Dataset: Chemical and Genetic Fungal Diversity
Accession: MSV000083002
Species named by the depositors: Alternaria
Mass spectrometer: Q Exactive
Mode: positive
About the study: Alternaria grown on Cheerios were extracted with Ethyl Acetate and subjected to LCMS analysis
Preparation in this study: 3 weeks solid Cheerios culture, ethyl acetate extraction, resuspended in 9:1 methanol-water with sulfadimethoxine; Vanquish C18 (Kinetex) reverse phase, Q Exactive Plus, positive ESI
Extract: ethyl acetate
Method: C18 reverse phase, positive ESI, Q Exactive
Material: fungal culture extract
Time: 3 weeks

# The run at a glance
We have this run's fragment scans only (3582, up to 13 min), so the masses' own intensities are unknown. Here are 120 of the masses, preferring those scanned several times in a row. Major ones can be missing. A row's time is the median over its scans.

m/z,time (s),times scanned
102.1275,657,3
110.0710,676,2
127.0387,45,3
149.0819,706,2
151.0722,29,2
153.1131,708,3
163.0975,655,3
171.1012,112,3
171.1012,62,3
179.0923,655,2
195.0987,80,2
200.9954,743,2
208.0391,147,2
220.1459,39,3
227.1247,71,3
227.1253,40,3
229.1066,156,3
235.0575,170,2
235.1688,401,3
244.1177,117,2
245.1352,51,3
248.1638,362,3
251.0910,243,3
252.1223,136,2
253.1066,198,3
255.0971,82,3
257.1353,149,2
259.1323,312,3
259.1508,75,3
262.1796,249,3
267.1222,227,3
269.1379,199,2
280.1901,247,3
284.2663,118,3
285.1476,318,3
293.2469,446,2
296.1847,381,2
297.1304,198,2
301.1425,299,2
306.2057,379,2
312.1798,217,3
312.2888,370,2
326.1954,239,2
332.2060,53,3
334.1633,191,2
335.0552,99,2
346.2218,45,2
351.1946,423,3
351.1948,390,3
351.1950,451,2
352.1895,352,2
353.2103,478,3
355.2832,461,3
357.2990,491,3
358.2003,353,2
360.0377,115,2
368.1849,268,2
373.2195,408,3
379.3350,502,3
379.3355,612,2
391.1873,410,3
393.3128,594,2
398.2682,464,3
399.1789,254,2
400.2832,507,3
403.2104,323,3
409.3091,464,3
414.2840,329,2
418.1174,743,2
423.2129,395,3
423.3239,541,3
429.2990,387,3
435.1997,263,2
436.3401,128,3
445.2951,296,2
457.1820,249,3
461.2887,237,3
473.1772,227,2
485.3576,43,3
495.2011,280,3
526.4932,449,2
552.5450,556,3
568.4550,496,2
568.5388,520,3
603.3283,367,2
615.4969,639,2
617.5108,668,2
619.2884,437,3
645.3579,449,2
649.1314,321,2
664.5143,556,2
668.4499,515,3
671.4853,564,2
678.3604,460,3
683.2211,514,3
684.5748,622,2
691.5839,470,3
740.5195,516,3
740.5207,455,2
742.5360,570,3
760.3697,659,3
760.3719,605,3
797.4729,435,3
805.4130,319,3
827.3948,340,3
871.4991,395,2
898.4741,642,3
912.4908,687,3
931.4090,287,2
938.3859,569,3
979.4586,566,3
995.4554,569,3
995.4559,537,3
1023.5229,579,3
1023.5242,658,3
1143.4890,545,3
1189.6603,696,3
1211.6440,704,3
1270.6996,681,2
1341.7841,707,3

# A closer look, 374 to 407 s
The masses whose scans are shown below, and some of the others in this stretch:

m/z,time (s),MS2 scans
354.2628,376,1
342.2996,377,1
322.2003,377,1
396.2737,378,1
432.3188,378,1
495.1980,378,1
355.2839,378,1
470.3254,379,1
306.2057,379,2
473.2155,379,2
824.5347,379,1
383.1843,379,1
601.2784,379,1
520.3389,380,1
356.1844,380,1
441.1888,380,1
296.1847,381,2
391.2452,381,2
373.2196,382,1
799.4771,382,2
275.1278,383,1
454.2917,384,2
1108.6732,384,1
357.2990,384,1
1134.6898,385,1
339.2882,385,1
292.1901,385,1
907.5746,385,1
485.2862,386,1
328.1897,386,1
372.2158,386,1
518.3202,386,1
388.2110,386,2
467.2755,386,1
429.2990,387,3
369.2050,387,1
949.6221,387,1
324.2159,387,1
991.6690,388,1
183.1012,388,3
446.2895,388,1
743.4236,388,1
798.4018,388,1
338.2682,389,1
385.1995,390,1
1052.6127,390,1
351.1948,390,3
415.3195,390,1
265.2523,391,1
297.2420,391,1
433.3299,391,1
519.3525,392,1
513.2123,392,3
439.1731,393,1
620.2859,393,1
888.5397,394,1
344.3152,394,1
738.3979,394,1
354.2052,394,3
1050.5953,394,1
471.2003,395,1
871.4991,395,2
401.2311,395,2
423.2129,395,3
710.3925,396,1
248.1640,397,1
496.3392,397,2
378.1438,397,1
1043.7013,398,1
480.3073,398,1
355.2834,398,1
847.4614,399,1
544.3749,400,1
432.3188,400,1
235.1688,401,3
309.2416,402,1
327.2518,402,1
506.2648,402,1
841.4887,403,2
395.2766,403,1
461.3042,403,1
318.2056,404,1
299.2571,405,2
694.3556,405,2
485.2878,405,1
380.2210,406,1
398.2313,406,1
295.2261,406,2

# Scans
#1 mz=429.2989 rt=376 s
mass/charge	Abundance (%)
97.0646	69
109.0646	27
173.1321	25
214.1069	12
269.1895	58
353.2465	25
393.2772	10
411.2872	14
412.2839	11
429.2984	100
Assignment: The ion is C27H41O4+.
Fragment ions: 429.2984: C27H41O4+ precursor | 411.2872: C27H39O3+ loss of H2O | 393.2772: C27H37O2+ loss of 2 H2O | 353.2465: C24H33O2+ loss of C3H8O2 | 269.1895: C19H25O+ | 173.1321: C13H17+ | 109.0646: C7H9O+ | 97.0646: C6H9O+

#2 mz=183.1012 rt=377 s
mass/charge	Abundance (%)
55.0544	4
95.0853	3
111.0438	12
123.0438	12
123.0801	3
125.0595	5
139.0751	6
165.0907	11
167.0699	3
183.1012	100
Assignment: Ion C10H15O3+, likely [M+H]+ of C10H14O3; structure open.
Fragment ions: 183.1012: C10H15O3+ precursor | 167.0699: C9H11O3+ loss of CH4 | 165.0907: C10H13O2+ loss of H2O | 139.0751: C8H11O2+ loss of C2H4O | 125.0595: C7H9O2+ loss of C3H6O | 123.0801: C8H11O+ loss of C2H4O2 | 123.0438: C7H7O2+ loss of C3H8O | 111.0438: C6H7O2+ loss of C4H8O | 95.0853: C7H11+ loss of C3H4O3 | 55.0544: C4H7+

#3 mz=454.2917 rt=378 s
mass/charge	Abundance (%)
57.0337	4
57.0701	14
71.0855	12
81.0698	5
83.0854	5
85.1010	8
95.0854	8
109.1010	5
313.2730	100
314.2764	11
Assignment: Level 3: LPE 16:0 | C21H44NO7P | [M+H]+. Branching and the place of the chain on the backbone are not determined.
Fragment ions: 313.2730: C19H37O3+ | 109.1010: C8H13+ | 95.0854: C7H11+ | 85.1010: C6H13+ | 83.0854: C6H11+ | 81.0698: C6H9+ | 71.0855: C5H11+ | 57.0701: C4H9+ | 57.0337: C3H5O+

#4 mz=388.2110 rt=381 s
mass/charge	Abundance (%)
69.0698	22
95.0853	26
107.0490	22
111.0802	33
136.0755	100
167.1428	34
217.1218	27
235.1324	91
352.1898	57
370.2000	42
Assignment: The ion is C22H30NO5+.
Fragment ions: 370.2000: C22H28NO4+ loss of H2O | 352.1898: C22H26NO3+ loss of 2 H2O | 235.1324: C14H19O3+ | 217.1218: C14H17O2+ | 167.1428: C11H19O+ | 136.0755: C8H10NO+ | 111.0802: C7H11O+ | 107.0490: C7H7O+ | 95.0853: C7H11+ | 69.0698: C5H9+

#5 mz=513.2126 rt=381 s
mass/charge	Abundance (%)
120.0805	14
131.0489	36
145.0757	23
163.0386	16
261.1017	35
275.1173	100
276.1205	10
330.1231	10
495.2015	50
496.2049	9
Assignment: Ion C29H29N4O5+, likely [M+H]+ of C29H28N4O5; structure open.
Fragment ions: 495.2015: C29H27N4O4+ loss of H2O | 330.1231: C20H16N3O2+ | 275.1173: C18H15N2O+ | 261.1017: C17H13N2O+ | 163.0386: C9H7O3+ | 145.0757: C9H9N2+ | 131.0489: C9H7O+ | 120.0805: C8H10N+

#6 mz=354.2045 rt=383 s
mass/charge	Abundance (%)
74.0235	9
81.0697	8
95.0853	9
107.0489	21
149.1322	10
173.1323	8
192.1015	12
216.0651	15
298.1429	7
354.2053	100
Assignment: Mass differences fit C4H8 to 298.1429. Low-mass fragments fit 173.1323 C13H17+, 149.1322 C11H17+, 107.0489 C7H7O+, 95.0853 C7H11+, 81.0697 C6H9+, 74.0235 C2H4NO2+. Tentative formulas, best first: C22H28NO3+, score 0.43.

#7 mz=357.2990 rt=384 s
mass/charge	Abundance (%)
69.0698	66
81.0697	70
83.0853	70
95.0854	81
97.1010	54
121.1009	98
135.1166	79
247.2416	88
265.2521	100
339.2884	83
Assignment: MG 18:1, C21H40O4, [M+H]+ (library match).
Fragment ions: 339.2884: C21H39O3+ loss of H2O | 265.2521: C18H33O+ loss of C3H8O3 | 247.2416: C18H31+ | 135.1166: C10H15+ | 121.1009: C9H13+ | 97.1010: C7H13+ | 95.0854: C7H11+ | 83.0853: C6H11+ | 81.0697: C6H9+ | 69.0698: C5H9+

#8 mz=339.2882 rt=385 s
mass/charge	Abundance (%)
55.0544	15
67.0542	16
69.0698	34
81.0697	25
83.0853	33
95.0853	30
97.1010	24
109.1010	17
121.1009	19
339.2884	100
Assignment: The ion is C21H39O3+. Class: Glycerolipids.
Fragment ions: 339.2884: C21H39O3+ precursor | 121.1009: C9H13+ | 109.1010: C8H13+ | 97.1010: C7H13+ | 95.0853: C7H11+ | 83.0853: C6H11+ | 81.0697: C6H9+ | 69.0698: C5H9+ | 67.0542: C5H7+ | 55.0544: C4H7+

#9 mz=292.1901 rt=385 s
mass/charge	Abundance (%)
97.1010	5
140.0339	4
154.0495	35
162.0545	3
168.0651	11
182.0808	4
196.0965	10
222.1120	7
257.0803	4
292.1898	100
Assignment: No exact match. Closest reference: 2-hydroxy-6,6a,8,10-tetramethyl-6,7,8,9,10,10a-hexahydroisochromeno[4,3-c]pyridin-1-one, CC1CC(C)C2c3c(ccn(O)c3=O)OC(C)C2(C)C1 ([M+H]+ 278.1751), shifted by +14.0157 (+CH2). So [M+H]+ of C17H25NO3. Reads as one more CH2 (methylated form or homolog). The formula is firmer than the structure.
Fragment ions: 292.1898: C17H26NO3+ precursor | 222.1120: C12H16NO3+ loss of C5H10 | 196.0965: C10H14NO3+ loss of C7H12 | 182.0808: C9H12NO3+ | 168.0651: C8H10NO3+ | 162.0545: C9H8NO2+ | 154.0495: C7H8NO3+ | 140.0339: C6H6NO3+

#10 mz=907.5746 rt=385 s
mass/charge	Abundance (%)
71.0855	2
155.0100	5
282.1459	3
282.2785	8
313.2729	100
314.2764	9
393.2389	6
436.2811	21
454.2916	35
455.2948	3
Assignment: Comes out with scan 3, and the two masses fit one molecule, C21H44NO7P, as [M+H]+ there and [2M+H]+ here. That would make the ion C42H89N2O14P2+.
Fragment ions: 454.2916: C21H45NO7P+ | 436.2811: C21H43NO6P+ | 313.2729: C19H37O3+ | 282.2785: C18H36NO+ | 155.0100: C3H8O5P+

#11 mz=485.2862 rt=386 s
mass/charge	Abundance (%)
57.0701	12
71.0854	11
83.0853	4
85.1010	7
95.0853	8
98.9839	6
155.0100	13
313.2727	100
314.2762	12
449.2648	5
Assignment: [M+H]+ of C22H45O9P. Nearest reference: LPG 16:0; the fit is partial. Branching and the place of the chain on the backbone are not determined.
Fragment ions: 449.2648: C22H42O7P+ loss of 2 H2O | 313.2727: C19H37O3+ | 155.0100: C3H8O5P+

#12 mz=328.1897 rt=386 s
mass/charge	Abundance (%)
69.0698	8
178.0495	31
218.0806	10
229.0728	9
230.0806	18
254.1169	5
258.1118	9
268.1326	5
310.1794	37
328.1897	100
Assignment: The ion is C20H26NO3+.
Fragment ions: 328.1897: C20H26NO3+ precursor | 310.1794: C20H24NO2+ loss of H2O | 268.1326: C17H18NO2+ loss of C3H8O | 258.1118: C15H16NO3+ loss of C5H10 | 254.1169: C16H16NO2+ loss of C4H10O | 230.0806: C13H12NO3+ loss of C7H14 | 229.0728: C13H11NO3+• | 218.0806: C12H12NO3+ | 178.0495: C9H8NO3+ | 69.0698: C5H9+

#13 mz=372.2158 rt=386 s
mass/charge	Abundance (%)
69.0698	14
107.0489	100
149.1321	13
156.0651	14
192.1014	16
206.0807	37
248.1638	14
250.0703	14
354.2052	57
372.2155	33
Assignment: The ion is C22H30NO4+.
Fragment ions: 372.2155: C22H30NO4+ precursor | 354.2052: C22H28NO3+ loss of H2O | 248.1638: C15H22NO2+ | 206.0807: C11H12NO3+ | 192.1014: C11H14NO2+ | 156.0651: C7H10NO3+ | 149.1321: C11H17+ | 107.0489: C7H7O+ | 69.0698: C5H9+

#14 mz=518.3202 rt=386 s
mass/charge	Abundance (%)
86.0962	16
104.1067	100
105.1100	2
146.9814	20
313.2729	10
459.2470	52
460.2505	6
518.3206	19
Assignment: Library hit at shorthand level: LPC 16:0 | C24H50NO7P | [M+Na]+.
Fragment ions: 518.3206: C24H50NNaO7P+ precursor | 459.2470: C21H41NaO7P+ loss of C3H9N | 313.2729: C19H37O3+ | 146.9814: C2H5NaO4P+ | 104.1067: C5H14NO+ | 86.0962: C5H12N+

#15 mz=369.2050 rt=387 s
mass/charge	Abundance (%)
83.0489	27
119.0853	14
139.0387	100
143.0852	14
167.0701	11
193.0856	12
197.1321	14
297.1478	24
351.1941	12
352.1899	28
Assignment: The ion is C23H29O4+.
Fragment ions: 351.1941: C23H27O3+ loss of H2O | 297.1478: C19H21O3+ loss of C4H8O | 197.1321: C15H17+ | 193.0856: C11H13O3+ | 167.0701: C9H11O3+ | 143.0852: C11H11+ | 139.0387: C7H7O3+ | 119.0853: C9H11+ | 83.0489: C5H7O+

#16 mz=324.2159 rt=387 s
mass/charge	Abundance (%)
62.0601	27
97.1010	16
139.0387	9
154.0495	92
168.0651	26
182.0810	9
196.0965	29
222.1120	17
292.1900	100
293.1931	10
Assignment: Ion C18H30NO4+, likely [M+H]+ of C18H29NO4; structure open.
Fragment ions: 292.1900: C17H26NO3+ loss of CH4O | 222.1120: C12H16NO3+ | 196.0965: C10H14NO3+ | 182.0810: C9H12NO3+ | 168.0651: C8H10NO3+ | 154.0495: C7H8NO3+ | 139.0387: C7H7O3+ | 97.1010: C7H13+ | 62.0601: C2H8NO+

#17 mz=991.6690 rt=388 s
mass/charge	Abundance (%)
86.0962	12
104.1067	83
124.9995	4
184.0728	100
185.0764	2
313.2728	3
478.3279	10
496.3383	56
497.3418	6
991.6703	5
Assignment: Appears at about the same time as scan 14, and together they fit one molecule, C24H50NO7P, as [M+Na]+ there and [2M+H]+ here. The ion is then C48H101N2O14P2+.
Fragment ions: 991.6703: C48H101N2O14P2+ precursor | 496.3383: C24H51NO7P+ | 478.3279: C24H49NO6P+ | 184.0728: C5H15NO4P+ | 124.9995: C2H6O4P+ | 104.1067: C5H14NO+ | 86.0962: C5H12N+

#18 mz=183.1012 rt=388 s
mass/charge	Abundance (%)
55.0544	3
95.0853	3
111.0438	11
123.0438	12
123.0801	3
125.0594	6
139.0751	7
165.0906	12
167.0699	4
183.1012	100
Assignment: Ion C10H15O3+, likely [M+H]+ of C10H14O3; structure open.
Fragment ions: 183.1012: C10H15O3+ precursor | 167.0699: C9H11O3+ loss of CH4 | 165.0906: C10H13O2+ loss of H2O | 139.0751: C8H11O2+ loss of C2H4O | 125.0594: C7H9O2+ loss of C3H6O | 123.0801: C8H11O+ loss of C2H4O2 | 123.0438: C7H7O2+ loss of C3H8O | 111.0438: C6H7O2+ loss of C4H8O | 95.0853: C7H11+ loss of C3H4O3 | 55.0544: C4H7+

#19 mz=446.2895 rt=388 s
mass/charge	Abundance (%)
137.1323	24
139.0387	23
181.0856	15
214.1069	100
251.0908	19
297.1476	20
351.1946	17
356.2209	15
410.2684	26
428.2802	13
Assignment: The ion is C26H40NO5+.
Fragment ions: 428.2802: C26H38NO4+ loss of H2O | 410.2684: C26H36NO3+ loss of 2 H2O | 356.2209: C22H30NO3+ loss of C4H10O2 | 351.1946: C23H27O3+ | 251.0908: C13H15O5+ | 214.1069: C10H16NO4+ | 181.0856: C10H13O3+ | 139.0387: C7H7O3+ | 137.1323: C10H17+

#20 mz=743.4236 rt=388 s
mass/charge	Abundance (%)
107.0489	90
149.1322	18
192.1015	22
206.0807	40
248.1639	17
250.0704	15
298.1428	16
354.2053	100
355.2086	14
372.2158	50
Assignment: Ion formula probably C44H59N2O8+. Another ion of the same compound would help confirm this.
Fragment ions: 372.2158: C22H30NO4+ | 354.2053: C22H28NO3+ | 298.1428: C18H20NO3+ | 250.0704: C12H12NO5+ | 248.1639: C15H22NO2+ | 206.0807: C11H12NO3+ | 192.1015: C11H14NO2+ | 149.1322: C11H17+ | 107.0489: C7H7O+

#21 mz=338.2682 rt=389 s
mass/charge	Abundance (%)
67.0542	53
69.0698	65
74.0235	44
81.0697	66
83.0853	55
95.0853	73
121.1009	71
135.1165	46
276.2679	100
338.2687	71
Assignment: Ion C20H36NO3+, likely [M+H]+ of C20H35NO3; structure open.
Fragment ions: 338.2687: C20H36NO3+ precursor | 276.2679: C19H34N+ loss of CH2O3 | 135.1165: C10H15+ | 121.1009: C9H13+ | 95.0853: C7H11+ | 83.0853: C6H11+ | 81.0697: C6H9+ | 74.0235: C2H4NO2+ | 69.0698: C5H9+ | 67.0542: C5H7+

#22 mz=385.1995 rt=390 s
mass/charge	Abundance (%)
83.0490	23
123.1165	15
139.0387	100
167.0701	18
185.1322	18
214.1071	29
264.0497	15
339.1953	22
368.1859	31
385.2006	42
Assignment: The ion is C23H29O5+.
Fragment ions: 385.2006: C23H29O5+ precursor | 339.1953: C22H27O3+ loss of CH2O2 | 185.1322: C14H17+ | 167.0701: C9H11O3+ | 139.0387: C7H7O3+ | 123.1165: C9H15+ | 83.0490: C5H7O+

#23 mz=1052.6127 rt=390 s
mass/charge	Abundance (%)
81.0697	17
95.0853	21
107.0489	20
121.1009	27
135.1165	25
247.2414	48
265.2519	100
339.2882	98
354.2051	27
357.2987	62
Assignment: Low-mass fragments fit 135.1165 C10H15+, 121.1009 C9H13+, 107.0489 C7H7O+, 95.0853 C7H11+, 81.0697 C6H9+.

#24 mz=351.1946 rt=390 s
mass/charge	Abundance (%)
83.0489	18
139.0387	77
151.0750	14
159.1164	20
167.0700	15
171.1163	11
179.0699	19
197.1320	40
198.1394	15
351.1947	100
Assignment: Ion formula probably C23H27O3+.
Fragment ions: 351.1947: C23H27O3+ precursor | 198.1394: C15H18+• | 197.1320: C15H17+ | 179.0699: C10H11O3+ | 171.1163: C13H15+ | 167.0700: C9H11O3+ | 159.1164: C12H15+ | 151.0750: C9H11O2+ | 139.0387: C7H7O3+ | 83.0489: C5H7O+

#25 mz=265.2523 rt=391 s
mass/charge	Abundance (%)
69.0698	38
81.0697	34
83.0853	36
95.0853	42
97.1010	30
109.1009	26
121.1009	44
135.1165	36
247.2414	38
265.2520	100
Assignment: The ion is C18H33O+. Class: Fatty Acyls.
Fragment ions: 265.2520: C18H33O+ precursor | 247.2414: C18H31+ loss of H2O | 135.1165: C10H15+ | 121.1009: C9H13+ | 109.1009: C8H13+ | 97.1010: C7H13+ | 95.0853: C7H11+ | 83.0853: C6H11+ | 81.0697: C6H9+ | 69.0698: C5H9+

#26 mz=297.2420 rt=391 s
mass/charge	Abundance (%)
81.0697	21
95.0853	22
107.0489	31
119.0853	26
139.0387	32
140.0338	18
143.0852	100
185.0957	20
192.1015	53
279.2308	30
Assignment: The ion is C18H33O3+.
Fragment ions: 279.2308: C18H31O2+ loss of H2O | 143.0852: C11H11+ | 119.0853: C9H11+ | 107.0489: C7H7O+ | 95.0853: C7H11+ | 81.0697: C6H9+

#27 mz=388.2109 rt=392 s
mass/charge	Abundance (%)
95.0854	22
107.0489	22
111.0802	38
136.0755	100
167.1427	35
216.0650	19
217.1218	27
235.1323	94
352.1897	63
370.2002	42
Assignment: The ion is C22H30NO5+.
Fragment ions: 370.2002: C22H28NO4+ loss of H2O | 352.1897: C22H26NO3+ loss of 2 H2O | 235.1323: C14H19O3+ | 217.1218: C14H17O2+ | 216.0650: C12H10NO3+ | 167.1427: C11H19O+ | 136.0755: C8H10NO+ | 111.0802: C7H11O+ | 107.0489: C7H7O+ | 95.0854: C7H11+

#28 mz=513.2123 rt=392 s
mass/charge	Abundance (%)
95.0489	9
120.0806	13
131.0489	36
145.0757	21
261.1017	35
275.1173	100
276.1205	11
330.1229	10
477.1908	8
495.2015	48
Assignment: Ion C29H29N4O5+, likely [M+H]+ of C29H28N4O5; structure open.
Fragment ions: 495.2015: C29H27N4O4+ loss of H2O | 477.1908: C29H25N4O3+ loss of 2 H2O | 330.1229: C20H16N3O2+ | 275.1173: C18H15N2O+ | 261.1017: C17H13N2O+ | 145.0757: C9H9N2+ | 131.0489: C9H7O+ | 120.0806: C8H10N+ | 95.0489: C6H7O+

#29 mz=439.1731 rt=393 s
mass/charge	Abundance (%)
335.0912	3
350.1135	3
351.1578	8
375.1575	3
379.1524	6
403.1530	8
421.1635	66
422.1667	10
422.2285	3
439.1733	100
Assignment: Ion formula probably C25H27O7+.
Fragment ions: 439.1733: C25H27O7+ precursor | 421.1635: C25H25O6+ loss of H2O | 403.1530: C25H23O5+ loss of 2 H2O | 379.1524: C23H23O5+ loss of C2H4O2 | 375.1575: C24H23O4+ loss of CH2O2 + H2O | 351.1578: C22H23O4+ loss of C3H4O3 | 335.0912: C20H15O5+

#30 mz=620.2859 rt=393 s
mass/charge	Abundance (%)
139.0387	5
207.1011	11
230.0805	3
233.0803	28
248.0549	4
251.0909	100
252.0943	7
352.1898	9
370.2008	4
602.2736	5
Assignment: Tentative formulas, best first: C35H42NO9+, score 0.40.

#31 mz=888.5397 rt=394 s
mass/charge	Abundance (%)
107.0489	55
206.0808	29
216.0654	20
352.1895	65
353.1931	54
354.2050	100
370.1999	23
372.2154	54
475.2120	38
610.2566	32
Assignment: Low-mass fragments fit 107.0489 C7H7O+.

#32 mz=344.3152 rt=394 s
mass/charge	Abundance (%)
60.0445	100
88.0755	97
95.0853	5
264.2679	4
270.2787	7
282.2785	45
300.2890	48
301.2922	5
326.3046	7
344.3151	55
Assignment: Ion C20H42NO3+, likely [M+H]+ of C20H41NO3; structure open.
Fragment ions: 344.3151: C20H42NO3+ precursor | 326.3046: C20H40NO2+ loss of H2O | 300.2890: C18H38NO2+ loss of C2H4O | 282.2785: C18H36NO+ loss of C2H6O2 | 270.2787: C17H36NO+ loss of C3H6O2 | 264.2679: C18H34N+ | 95.0853: C7H11+ | 88.0755: C4H10NO+ | 60.0445: C2H6NO+
Candidates for C20H41NO3 [M+H]+, with the chance of each: 0.39 4-(hydroxymethyl)-2-methyl-6-tetradecyl-1,3-oxazinan-5-ol, CCCCCCCCCCCCCCC1OC(C)NC(CO)C1O | 0.61 none of these

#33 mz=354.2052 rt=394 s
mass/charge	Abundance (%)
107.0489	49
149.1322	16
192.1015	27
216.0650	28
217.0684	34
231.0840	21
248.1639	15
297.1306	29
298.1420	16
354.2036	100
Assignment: Ion formula probably C22H28NO3+. Another ion of the same compound would help confirm this.
Fragment ions: 354.2036: C22H28NO3+ precursor | 298.1420: C18H20NO3+ loss of C4H8 | 248.1639: C15H22NO2+ | 216.0650: C12H10NO3+ | 192.1015: C11H14NO2+ | 149.1322: C11H17+ | 107.0489: C7H7O+

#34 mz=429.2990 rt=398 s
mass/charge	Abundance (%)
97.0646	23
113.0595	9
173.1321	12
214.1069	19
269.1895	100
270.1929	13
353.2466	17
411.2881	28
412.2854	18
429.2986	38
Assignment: The ion is C27H41O4+.
Fragment ions: 429.2986: C27H41O4+ precursor | 411.2881: C27H39O3+ loss of H2O | 353.2466: C24H33O2+ loss of C3H8O2 | 269.1895: C19H25O+ | 173.1321: C13H17+ | 113.0595: C6H9O2+ | 97.0646: C6H9O+

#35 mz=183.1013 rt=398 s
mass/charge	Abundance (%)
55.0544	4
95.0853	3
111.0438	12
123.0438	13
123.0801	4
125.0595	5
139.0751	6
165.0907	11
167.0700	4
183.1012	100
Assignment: Ion C10H15O3+, likely [M+H]+ of C10H14O3; structure open.
Fragment ions: 183.1012: C10H15O3+ precursor | 167.0700: C9H11O3+ loss of CH4 | 165.0907: C10H13O2+ loss of H2O | 139.0751: C8H11O2+ loss of C2H4O | 125.0595: C7H9O2+ loss of C3H6O | 123.0801: C8H11O+ loss of C2H4O2 | 123.0438: C7H7O2+ loss of C3H8O | 111.0438: C6H7O2+ loss of C4H8O | 95.0853: C7H11+ loss of C3H4O3 | 55.0544: C4H7+

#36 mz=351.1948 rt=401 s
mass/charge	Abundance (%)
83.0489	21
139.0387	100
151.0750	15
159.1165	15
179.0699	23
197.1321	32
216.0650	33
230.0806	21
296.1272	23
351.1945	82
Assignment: Ion formula probably C23H27O3+.
Fragment ions: 351.1945: C23H27O3+ precursor | 197.1321: C15H17+ | 179.0699: C10H11O3+ | 159.1165: C12H15+ | 151.0750: C9H11O2+ | 139.0387: C7H7O3+ | 83.0489: C5H7O+

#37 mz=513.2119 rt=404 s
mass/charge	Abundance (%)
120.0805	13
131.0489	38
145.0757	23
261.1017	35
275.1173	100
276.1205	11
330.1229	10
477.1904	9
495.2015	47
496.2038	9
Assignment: Ion C29H29N4O5+, likely [M+H]+ of C29H28N4O5; structure open.
Fragment ions: 495.2015: C29H27N4O4+ loss of H2O | 477.1904: C29H25N4O3+ loss of 2 H2O | 330.1229: C20H16N3O2+ | 275.1173: C18H15N2O+ | 261.1017: C17H13N2O+ | 145.0757: C9H9N2+ | 131.0489: C9H7O+ | 120.0805: C8H10N+

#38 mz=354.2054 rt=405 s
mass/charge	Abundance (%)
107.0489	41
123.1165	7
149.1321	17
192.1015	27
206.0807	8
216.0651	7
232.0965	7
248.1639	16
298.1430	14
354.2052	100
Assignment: Ion formula probably C22H28NO3+. Another ion of the same compound would help confirm this.
Fragment ions: 354.2052: C22H28NO3+ precursor | 298.1430: C18H20NO3+ loss of C4H8 | 248.1639: C15H22NO2+ | 232.0965: C13H14NO3+ | 216.0651: C12H10NO3+ | 206.0807: C11H12NO3+ | 192.1015: C11H14NO2+ | 149.1321: C11H17+ | 123.1165: C9H15+ | 107.0489: C7H7O+

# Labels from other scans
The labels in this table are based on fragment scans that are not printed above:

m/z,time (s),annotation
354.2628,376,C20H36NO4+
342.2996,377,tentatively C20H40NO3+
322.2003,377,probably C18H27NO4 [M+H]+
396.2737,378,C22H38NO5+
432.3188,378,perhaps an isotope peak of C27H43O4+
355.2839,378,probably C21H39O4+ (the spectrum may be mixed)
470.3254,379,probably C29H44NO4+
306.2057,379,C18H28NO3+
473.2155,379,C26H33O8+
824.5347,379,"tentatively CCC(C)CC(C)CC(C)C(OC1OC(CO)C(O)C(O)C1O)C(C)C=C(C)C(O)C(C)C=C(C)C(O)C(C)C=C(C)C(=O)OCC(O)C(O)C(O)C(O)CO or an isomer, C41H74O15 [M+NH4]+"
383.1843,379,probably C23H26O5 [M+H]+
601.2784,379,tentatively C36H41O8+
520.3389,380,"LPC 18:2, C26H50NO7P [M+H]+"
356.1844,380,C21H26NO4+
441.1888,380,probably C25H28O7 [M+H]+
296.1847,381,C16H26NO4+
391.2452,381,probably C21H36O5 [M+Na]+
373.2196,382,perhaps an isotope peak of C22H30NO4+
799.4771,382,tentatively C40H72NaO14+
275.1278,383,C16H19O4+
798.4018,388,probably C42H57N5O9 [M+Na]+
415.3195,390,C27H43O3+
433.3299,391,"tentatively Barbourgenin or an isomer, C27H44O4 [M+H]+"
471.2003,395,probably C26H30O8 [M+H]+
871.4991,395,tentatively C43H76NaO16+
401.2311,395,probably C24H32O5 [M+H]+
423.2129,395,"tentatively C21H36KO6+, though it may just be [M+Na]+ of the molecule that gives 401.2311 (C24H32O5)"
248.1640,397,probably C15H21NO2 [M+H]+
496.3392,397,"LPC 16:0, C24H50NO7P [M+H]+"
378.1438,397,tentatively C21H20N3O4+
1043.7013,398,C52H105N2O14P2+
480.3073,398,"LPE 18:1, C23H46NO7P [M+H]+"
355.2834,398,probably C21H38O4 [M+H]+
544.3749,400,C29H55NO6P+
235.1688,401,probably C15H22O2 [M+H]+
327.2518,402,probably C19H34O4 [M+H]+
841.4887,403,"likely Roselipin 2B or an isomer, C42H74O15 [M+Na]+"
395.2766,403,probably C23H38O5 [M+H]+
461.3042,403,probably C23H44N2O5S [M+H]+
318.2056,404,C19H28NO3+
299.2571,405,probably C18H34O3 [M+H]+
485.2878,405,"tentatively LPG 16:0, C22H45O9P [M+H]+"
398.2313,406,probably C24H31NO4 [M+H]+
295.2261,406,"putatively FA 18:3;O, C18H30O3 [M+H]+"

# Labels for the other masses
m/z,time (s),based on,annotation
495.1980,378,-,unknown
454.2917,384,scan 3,"LPE 16:0, C21H44NO7P [M+H]+"
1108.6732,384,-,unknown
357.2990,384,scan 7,"putatively MG 18:1, C21H40O4 [M+H]+"
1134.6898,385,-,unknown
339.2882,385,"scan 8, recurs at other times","C21H39O3+ (perhaps background, or a peak's tail)"
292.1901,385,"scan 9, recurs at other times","probably C17H25NO3 [M+H]+ (perhaps background, or a peak's tail)"
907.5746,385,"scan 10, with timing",probably [2M+H]+ of the molecule that gives 454.2917 (LPE 16:0)
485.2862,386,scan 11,"tentatively LPG 16:0 or an isomer, C22H45O9P [M+H]+"
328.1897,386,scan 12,C20H26NO3+
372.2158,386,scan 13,C22H30NO4+
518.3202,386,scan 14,"putatively LPC 16:0, C24H50NO7P [M+Na]+"
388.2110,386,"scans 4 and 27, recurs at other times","C22H30NO5+ (perhaps background, or a peak's tail)"
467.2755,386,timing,probably [M+H-H2O]+ of the molecule that gives 485.2862 (tentatively LPG 16:0 or an isomer)
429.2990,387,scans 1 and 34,C27H41O4+
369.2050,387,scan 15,C23H29O4+
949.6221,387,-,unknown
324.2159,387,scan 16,probably C18H29NO4 [M+H]+
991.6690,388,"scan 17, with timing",probably [2M+H]+ of the molecule that gives 518.3202 (putatively LPC 16:0)
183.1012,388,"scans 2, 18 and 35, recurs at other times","probably C10H14O3 [M+H]+ (perhaps background, or a peak's tail)"
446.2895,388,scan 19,C26H40NO5+
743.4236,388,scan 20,tentatively C44H59N2O8+
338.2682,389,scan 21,probably C20H35NO3 [M+H]+
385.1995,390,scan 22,C23H29O5+
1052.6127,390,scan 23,unknown
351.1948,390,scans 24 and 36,tentatively C23H27O3+
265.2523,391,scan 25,C18H33O+
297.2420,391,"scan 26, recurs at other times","C18H33O3+ (perhaps background, or a peak's tail)"
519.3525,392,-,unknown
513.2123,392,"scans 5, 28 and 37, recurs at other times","probably C29H28N4O5 [M+H]+ (perhaps background, or a peak's tail)"
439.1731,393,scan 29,tentatively C25H27O7+
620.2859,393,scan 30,unknown
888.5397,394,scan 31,unknown
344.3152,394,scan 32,probably C20H41NO3 [M+H]+
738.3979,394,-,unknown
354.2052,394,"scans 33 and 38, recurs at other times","tentatively C22H28NO3+ (perhaps background, or a peak's tail)"
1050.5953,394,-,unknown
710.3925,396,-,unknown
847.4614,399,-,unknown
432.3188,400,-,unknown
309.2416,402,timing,probably [M+H-H2O]+ of the molecule that gives 327.2518 (C19H34O4)
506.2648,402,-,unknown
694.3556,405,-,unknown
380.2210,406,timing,probably [M+H-H2O]+ of the molecule that gives 398.2313 (C24H31NO4)

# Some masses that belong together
- At 384 s, 2 masses probably come from one molecule, LPE 16:0 (C21H44NO7P): 454.2917 [M+H]+ and 907.5746 [2M+H]+.
- At 386 s, 2 masses probably come from one molecule, tentatively LPG 16:0 or an isomer (C22H45O9P): 485.2862 [M+H]+ and 467.2755 [M+H-H2O]+.
- At 386 s, 2 masses probably come from one molecule, putatively LPC 16:0 (C24H50NO7P): 518.3202 [M+Na]+ and 991.6690 [2M+H]+.
- At 402 s, 2 masses probably come from one molecule, C19H34O4: 327.2518 [M+H]+ and 309.2416 [M+H-H2O]+.
- At 406 s, 2 masses probably come from one molecule, C24H31NO4: 398.2313 [M+H]+ and 380.2210 [M+H-H2O]+.